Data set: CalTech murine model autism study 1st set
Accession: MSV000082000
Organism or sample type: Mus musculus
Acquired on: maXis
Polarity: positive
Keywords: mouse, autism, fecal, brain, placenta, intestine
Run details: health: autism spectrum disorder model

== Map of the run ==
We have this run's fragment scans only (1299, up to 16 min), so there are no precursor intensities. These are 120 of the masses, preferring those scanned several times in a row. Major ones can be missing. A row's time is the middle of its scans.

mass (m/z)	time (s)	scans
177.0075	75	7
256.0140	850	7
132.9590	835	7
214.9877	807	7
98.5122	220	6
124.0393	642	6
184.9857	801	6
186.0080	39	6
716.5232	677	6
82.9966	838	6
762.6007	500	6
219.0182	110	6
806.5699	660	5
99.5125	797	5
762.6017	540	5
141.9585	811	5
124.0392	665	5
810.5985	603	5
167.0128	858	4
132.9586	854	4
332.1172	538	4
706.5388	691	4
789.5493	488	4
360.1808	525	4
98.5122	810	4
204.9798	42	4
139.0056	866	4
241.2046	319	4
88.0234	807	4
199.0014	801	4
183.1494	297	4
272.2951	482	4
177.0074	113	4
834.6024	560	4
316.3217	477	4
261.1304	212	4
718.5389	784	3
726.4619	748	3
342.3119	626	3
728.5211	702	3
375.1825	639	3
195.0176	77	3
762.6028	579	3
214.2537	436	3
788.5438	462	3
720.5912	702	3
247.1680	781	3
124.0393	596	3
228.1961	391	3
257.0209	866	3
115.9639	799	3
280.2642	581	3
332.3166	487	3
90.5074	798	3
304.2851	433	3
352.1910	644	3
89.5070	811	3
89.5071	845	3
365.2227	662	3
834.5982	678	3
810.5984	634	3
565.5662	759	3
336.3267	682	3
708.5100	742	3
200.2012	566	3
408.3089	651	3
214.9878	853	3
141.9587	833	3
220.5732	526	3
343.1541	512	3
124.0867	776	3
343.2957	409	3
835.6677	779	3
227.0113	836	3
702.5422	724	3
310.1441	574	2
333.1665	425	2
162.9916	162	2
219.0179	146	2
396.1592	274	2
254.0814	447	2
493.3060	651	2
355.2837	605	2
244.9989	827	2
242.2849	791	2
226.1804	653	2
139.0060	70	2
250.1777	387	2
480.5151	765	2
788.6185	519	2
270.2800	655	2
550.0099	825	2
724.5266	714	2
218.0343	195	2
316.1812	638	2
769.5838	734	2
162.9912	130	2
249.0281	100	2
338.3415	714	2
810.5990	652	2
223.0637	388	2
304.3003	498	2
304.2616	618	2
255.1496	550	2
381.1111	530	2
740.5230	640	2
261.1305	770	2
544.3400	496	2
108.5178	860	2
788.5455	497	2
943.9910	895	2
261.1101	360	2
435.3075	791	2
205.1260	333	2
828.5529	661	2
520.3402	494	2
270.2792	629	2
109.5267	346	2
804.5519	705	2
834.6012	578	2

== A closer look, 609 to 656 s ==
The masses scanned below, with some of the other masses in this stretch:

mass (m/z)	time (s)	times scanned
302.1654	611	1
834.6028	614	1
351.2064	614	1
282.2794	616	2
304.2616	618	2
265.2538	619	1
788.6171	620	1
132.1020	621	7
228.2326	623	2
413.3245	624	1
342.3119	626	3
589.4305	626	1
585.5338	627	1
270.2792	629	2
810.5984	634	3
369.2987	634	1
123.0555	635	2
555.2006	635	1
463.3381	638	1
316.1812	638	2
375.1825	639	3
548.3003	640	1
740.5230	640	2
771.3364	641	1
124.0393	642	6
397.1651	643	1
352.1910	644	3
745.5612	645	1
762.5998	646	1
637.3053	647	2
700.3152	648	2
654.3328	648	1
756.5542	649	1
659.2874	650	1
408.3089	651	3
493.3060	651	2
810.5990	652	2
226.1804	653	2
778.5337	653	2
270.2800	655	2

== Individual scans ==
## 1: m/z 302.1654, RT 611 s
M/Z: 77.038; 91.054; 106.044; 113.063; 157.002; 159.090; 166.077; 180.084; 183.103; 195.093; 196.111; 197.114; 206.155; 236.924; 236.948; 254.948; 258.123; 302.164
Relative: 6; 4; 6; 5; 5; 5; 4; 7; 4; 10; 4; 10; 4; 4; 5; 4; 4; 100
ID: Tentative composition C20H20N3+.

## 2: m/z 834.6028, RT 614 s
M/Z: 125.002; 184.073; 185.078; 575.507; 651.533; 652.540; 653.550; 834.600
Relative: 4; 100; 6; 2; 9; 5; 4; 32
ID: Lipid: PC 40:6 (C48H84NO8P, [M+H]+).
Fragment ions: 184.073 C5H15NO4P+ | 834.600 C48H85NO8P+ precursor

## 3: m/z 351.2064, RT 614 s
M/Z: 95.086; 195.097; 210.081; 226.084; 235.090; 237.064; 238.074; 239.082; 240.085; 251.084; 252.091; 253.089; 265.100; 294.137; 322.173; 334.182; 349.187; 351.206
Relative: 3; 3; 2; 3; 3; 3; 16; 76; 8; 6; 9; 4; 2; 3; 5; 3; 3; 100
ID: Ranked ion formulas (unconfirmed): C22H27N2O2+, score 0.87. Top candidate: [M+H]+ of C22H26N2O2. Under C22H27N2O2+: assigned ions: 239.082 C14H11N2O2+, 237.064 C14H9N2O2+.

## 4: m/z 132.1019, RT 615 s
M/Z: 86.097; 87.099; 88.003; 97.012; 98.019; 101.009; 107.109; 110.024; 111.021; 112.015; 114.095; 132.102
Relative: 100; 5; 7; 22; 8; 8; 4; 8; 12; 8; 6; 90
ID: Likely formula C6H13NO2 ([M+H]+, ion C6H14NO2+). A better scan would help confirm this.
Fragment ions: 86.097 C5H12N+ (loss of CH2O2) | 132.102 C6H14NO2+ precursor
Possible structures for C6H13NO2 [M+H]+ (probability): Leucine, CC(C)CC(N)C(=O)O (0.41) | other (0.59)

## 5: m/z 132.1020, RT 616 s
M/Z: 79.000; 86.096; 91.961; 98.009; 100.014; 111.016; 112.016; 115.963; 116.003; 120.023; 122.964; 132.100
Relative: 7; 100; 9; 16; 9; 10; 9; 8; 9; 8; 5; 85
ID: Tentatively Leucine, CC(C)CC(N)C(=O)O or a related isomer (C6H13NO2, [M+H]+). Likely class: Carboxylic acids and derivatives. A better scan would help confirm this.
Fragment ions: 86.096 C5H12N+ (loss of CH2O2) | 132.100 C6H14NO2+ precursor

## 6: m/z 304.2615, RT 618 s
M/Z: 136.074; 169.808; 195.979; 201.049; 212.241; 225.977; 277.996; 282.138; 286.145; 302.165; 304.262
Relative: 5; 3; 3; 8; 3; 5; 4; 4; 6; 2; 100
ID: Ion formula C18H35NNaO+; adduct and structure open. This ion alone may not settle the call.

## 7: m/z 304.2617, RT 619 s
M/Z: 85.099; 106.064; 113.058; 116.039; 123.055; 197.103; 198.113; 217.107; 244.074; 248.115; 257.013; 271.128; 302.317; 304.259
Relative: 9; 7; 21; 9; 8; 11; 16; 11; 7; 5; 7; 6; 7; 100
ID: Ion formula C18H35NNaO+; adduct and structure open. This ion alone may not settle the call.

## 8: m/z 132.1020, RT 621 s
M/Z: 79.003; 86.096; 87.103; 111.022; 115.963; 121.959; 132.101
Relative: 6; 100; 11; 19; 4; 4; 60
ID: Tentatively Leucine, CC(C)CC(N)C(=O)O or a related isomer (C6H13NO2, [M+H]+). Likely class: Carboxylic acids and derivatives.
Fragment ions: 86.096 C5H12N+ (loss of CH2O2) | 132.101 C6H14NO2+ precursor

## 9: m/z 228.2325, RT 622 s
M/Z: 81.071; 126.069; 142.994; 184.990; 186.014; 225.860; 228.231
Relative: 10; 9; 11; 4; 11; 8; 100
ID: Tentative composition C14H30NO+. May be an in-source fragment.

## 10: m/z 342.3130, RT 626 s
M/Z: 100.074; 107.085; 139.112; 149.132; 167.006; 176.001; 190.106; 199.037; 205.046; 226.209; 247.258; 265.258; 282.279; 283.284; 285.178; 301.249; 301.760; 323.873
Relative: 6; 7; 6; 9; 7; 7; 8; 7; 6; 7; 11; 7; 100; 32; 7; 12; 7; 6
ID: Not annotated.

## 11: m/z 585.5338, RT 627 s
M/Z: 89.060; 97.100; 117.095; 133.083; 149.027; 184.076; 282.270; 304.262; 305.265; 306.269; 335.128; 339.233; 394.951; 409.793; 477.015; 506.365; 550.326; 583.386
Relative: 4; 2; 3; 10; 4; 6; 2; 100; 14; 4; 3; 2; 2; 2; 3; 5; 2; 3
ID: Ranked ion formulas (unconfirmed): C38H69N2O2+, score 0.15.

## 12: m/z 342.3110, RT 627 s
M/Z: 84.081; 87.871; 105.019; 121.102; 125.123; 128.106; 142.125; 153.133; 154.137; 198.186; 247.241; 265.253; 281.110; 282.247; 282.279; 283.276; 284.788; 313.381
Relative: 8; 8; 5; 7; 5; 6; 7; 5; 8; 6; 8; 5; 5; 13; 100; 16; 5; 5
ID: Tentative composition C19H40N3O2+.
Fragment ions: 84.081 C5H10N+ | 121.102 C9H13+ | 128.106 C7H14NO+ | 198.186 C12H24NO+ | 247.241 C18H31+ | 265.253 C18H33O+ (loss of CH7N3O) | 282.279 C18H36NO+ (loss of CH4N2O)
Possible structures for C19H39N3O2 [M+H]+ (probability): 2-[(E,2R,3S)-1,3-dihydroxyoctadec-4-en-2-yl]guanidine, CCCCCCCCCCCCCC=CC(O)C(CO)N=C(N)N (0.38) | 18-(diaminomethylideneamino)octadecanoic acid, NC(N)=NCCCCCCCCCCCCCCCCCC(=O)O (0.05) | other (0.57)

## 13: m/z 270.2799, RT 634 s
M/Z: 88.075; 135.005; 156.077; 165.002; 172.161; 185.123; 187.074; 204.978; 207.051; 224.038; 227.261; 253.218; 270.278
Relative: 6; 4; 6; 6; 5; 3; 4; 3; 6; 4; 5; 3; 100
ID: Tentative composition C17H36NO+. A better scan would help confirm this.

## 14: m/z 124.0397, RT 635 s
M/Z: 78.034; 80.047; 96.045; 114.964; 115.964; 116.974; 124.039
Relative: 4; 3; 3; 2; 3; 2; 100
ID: Tentative composition C6H6NO2+. A better scan would help confirm this.

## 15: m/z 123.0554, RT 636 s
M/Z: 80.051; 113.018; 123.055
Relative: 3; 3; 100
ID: Ion formula C6H7N2O+; adduct and structure open. A better scan would help confirm this.

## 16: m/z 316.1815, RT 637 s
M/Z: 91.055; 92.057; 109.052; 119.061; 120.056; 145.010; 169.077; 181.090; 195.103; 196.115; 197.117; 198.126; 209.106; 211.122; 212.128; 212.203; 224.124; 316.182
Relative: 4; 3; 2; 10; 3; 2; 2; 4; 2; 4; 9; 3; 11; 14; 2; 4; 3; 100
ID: Tentative composition C21H22N3+.

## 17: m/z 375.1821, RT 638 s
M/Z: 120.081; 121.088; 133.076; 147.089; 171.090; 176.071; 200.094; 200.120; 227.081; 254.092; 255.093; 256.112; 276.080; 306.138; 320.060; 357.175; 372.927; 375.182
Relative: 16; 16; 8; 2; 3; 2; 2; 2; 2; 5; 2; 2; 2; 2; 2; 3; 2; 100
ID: Tentative composition C22H23N4O2+.
Fragment ions: 120.081 C8H10N+ | 121.088 C8H11N+• | 133.076 C8H9N2+ | 176.071 C10H10NO2+ | 200.094 C12H12N2O+• | 200.120 C14H16O+• | 227.081 C13H11N2O2+ | 254.092 C14H12N3O2+ | 256.112 C19H14N+ | 375.182 C22H23N4O2+ precursor
Possible structures for C22H22N4O2 [M+H]+ (probability): Cc1ccc(N=Nc2cc(N=Nc3ccc(C)c(C)c3)c(O)cc2O)c(C)c1 (0.29) | 4,6-bis[(2,4-dimethylphenyl)diazenyl]benzene-1,3-diol, Cc1ccc(N=Nc2cc(N=Nc3ccc(C)cc3C)c(O)cc2O)c(C)c1 (0.06) | other (0.65)

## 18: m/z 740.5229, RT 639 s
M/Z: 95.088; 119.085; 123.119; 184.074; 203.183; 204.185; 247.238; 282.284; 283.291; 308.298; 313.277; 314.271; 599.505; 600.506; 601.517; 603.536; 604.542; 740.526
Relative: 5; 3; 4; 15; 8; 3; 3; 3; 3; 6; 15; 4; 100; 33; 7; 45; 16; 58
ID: Formula only (level 4): ion C41H75NO8P+; adduct uncertain.
Fragment ions: 313.277 C22H35N+• | 599.505 C39H67O4+ | 601.517 C39H69O4+ | 603.536 C39H71O4+ | 740.526 C41H75NO8P+ precursor

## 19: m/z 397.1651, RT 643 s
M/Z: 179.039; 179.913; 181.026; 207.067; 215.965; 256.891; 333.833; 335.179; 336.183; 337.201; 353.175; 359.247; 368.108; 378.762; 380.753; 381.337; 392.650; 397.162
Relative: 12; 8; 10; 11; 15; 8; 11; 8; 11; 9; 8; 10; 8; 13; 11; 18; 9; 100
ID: Tentative composition C22H22N4NaO2+. This ion alone may not settle the call.

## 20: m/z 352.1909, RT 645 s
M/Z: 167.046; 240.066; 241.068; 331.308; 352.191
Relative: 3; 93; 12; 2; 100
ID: Tentative composition C22H26NO3+. A better scan would help confirm this.
Fragment ions: 240.066 C14H10NO3+ | 352.191 C22H26NO3+ precursor

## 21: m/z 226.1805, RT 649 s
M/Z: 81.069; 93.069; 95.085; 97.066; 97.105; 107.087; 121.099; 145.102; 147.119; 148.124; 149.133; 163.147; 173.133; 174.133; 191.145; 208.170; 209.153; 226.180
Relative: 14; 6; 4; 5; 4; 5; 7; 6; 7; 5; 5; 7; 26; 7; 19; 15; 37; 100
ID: Tentative composition C13H24NO2+.
Fragment ions: 81.069 C6H9+ | 93.069 C7H9+ | 95.085 C7H11+ | 97.066 C6H9O+ | 145.102 C11H13+ | 148.124 C11H16+• | 163.147 C12H19+ (loss of CH5NO2) | 208.170 C13H22NO+ (loss of H2O) | 209.153 C13H21O2+ (loss of NH3) | 226.180 C13H24NO2+ precursor

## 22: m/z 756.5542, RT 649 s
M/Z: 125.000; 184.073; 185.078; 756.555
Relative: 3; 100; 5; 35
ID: [M+H]+ of PC 34:3, C42H78NO8P (rule-based lipid annotation). Sum composition; the individual chains are not resolved.
Fragment ions: 184.073 C5H15NO4P+ | 756.555 C42H79NO8P+ precursor

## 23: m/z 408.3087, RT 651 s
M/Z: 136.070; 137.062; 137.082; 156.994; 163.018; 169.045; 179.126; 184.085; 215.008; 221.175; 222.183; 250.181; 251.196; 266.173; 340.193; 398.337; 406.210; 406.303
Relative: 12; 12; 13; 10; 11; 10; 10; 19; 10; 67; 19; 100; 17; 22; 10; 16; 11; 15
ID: Tentative composition C24H42NO4+. A better scan would help confirm this.
Fragment ions: 137.082 C8H11NO+• | 179.126 C8H19O4+ | 221.175 C11H25O4+ | 222.183 C14H24NO+ | 250.181 C15H24NO2+ | 266.173 C15H24NO3+

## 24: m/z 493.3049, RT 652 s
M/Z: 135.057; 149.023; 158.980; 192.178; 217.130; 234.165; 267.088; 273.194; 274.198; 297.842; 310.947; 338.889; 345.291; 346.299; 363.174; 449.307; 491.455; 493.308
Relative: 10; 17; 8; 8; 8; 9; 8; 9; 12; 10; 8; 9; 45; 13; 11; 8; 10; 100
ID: Tentative composition C30H41N2O4+. A better scan would help confirm this.

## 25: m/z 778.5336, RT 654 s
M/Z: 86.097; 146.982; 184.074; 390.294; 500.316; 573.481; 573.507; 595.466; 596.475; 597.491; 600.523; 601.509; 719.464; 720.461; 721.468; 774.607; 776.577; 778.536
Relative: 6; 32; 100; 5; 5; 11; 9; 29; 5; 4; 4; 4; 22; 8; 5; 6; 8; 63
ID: Elutes with scan 22, and the two masses fit one molecule, C42H78NO8P, as [M+H]+ there and [M+Na]+ here. Going by this scan only: Lipid PC 36:6 (C44H76NO8P, [M+H]+); chains and positions are not fixed.
Fragment ions: 86.097 C5H12N+ | 719.464 C41H68O8P+ (loss of C3H9N) | 720.461 C40H67NO8P+ (loss of C4H10) | 778.536 C44H77NO8P+ precursor

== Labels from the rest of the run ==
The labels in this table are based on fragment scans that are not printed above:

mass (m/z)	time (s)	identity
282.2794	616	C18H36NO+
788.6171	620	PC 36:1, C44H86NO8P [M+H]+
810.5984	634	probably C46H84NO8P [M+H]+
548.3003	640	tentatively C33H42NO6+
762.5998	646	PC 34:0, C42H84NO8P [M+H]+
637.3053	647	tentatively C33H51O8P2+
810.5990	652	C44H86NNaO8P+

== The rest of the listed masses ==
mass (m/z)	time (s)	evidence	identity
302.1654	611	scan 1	tentatively C20H20N3+
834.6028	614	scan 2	PC 40:6, C48H84NO8P [M+H]+
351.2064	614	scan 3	unlabelled
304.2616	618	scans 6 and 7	probably C18H35NNaO+
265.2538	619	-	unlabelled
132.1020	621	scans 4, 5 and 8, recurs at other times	tentatively Leucine or an isomer, C6H13NO2 [M+H]+ (perhaps background, or a peak's tail)
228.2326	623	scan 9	tentatively C14H30NO+
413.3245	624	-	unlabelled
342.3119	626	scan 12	tentatively C19H40N3O2+
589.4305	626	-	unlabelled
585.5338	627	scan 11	unlabelled
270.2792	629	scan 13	tentatively C17H36NO+
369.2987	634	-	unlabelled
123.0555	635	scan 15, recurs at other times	probably C6H7N2O+ (perhaps background, or a peak's tail)
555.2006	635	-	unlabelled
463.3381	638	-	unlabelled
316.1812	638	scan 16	tentatively C21H22N3+
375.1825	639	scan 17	tentatively C22H23N4O2+
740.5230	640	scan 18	C41H75NO8P+
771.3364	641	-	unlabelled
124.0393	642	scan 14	tentatively C6H6NO2+
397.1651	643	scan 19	tentatively C22H22N4NaO2+
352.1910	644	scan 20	tentatively C22H26NO3+
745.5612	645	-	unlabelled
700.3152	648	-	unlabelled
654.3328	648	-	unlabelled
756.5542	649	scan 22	PC 34:3, C42H78NO8P [M+H]+
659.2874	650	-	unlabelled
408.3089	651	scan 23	tentatively C24H42NO4+
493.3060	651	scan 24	tentatively C30H41N2O4+
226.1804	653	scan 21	tentatively C13H24NO2+
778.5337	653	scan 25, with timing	PC 36:6, C44H76NO8P [M+H]+, though it may just be [M+Na]+ of the molecule that gives 756.5542 (PC 34:3)
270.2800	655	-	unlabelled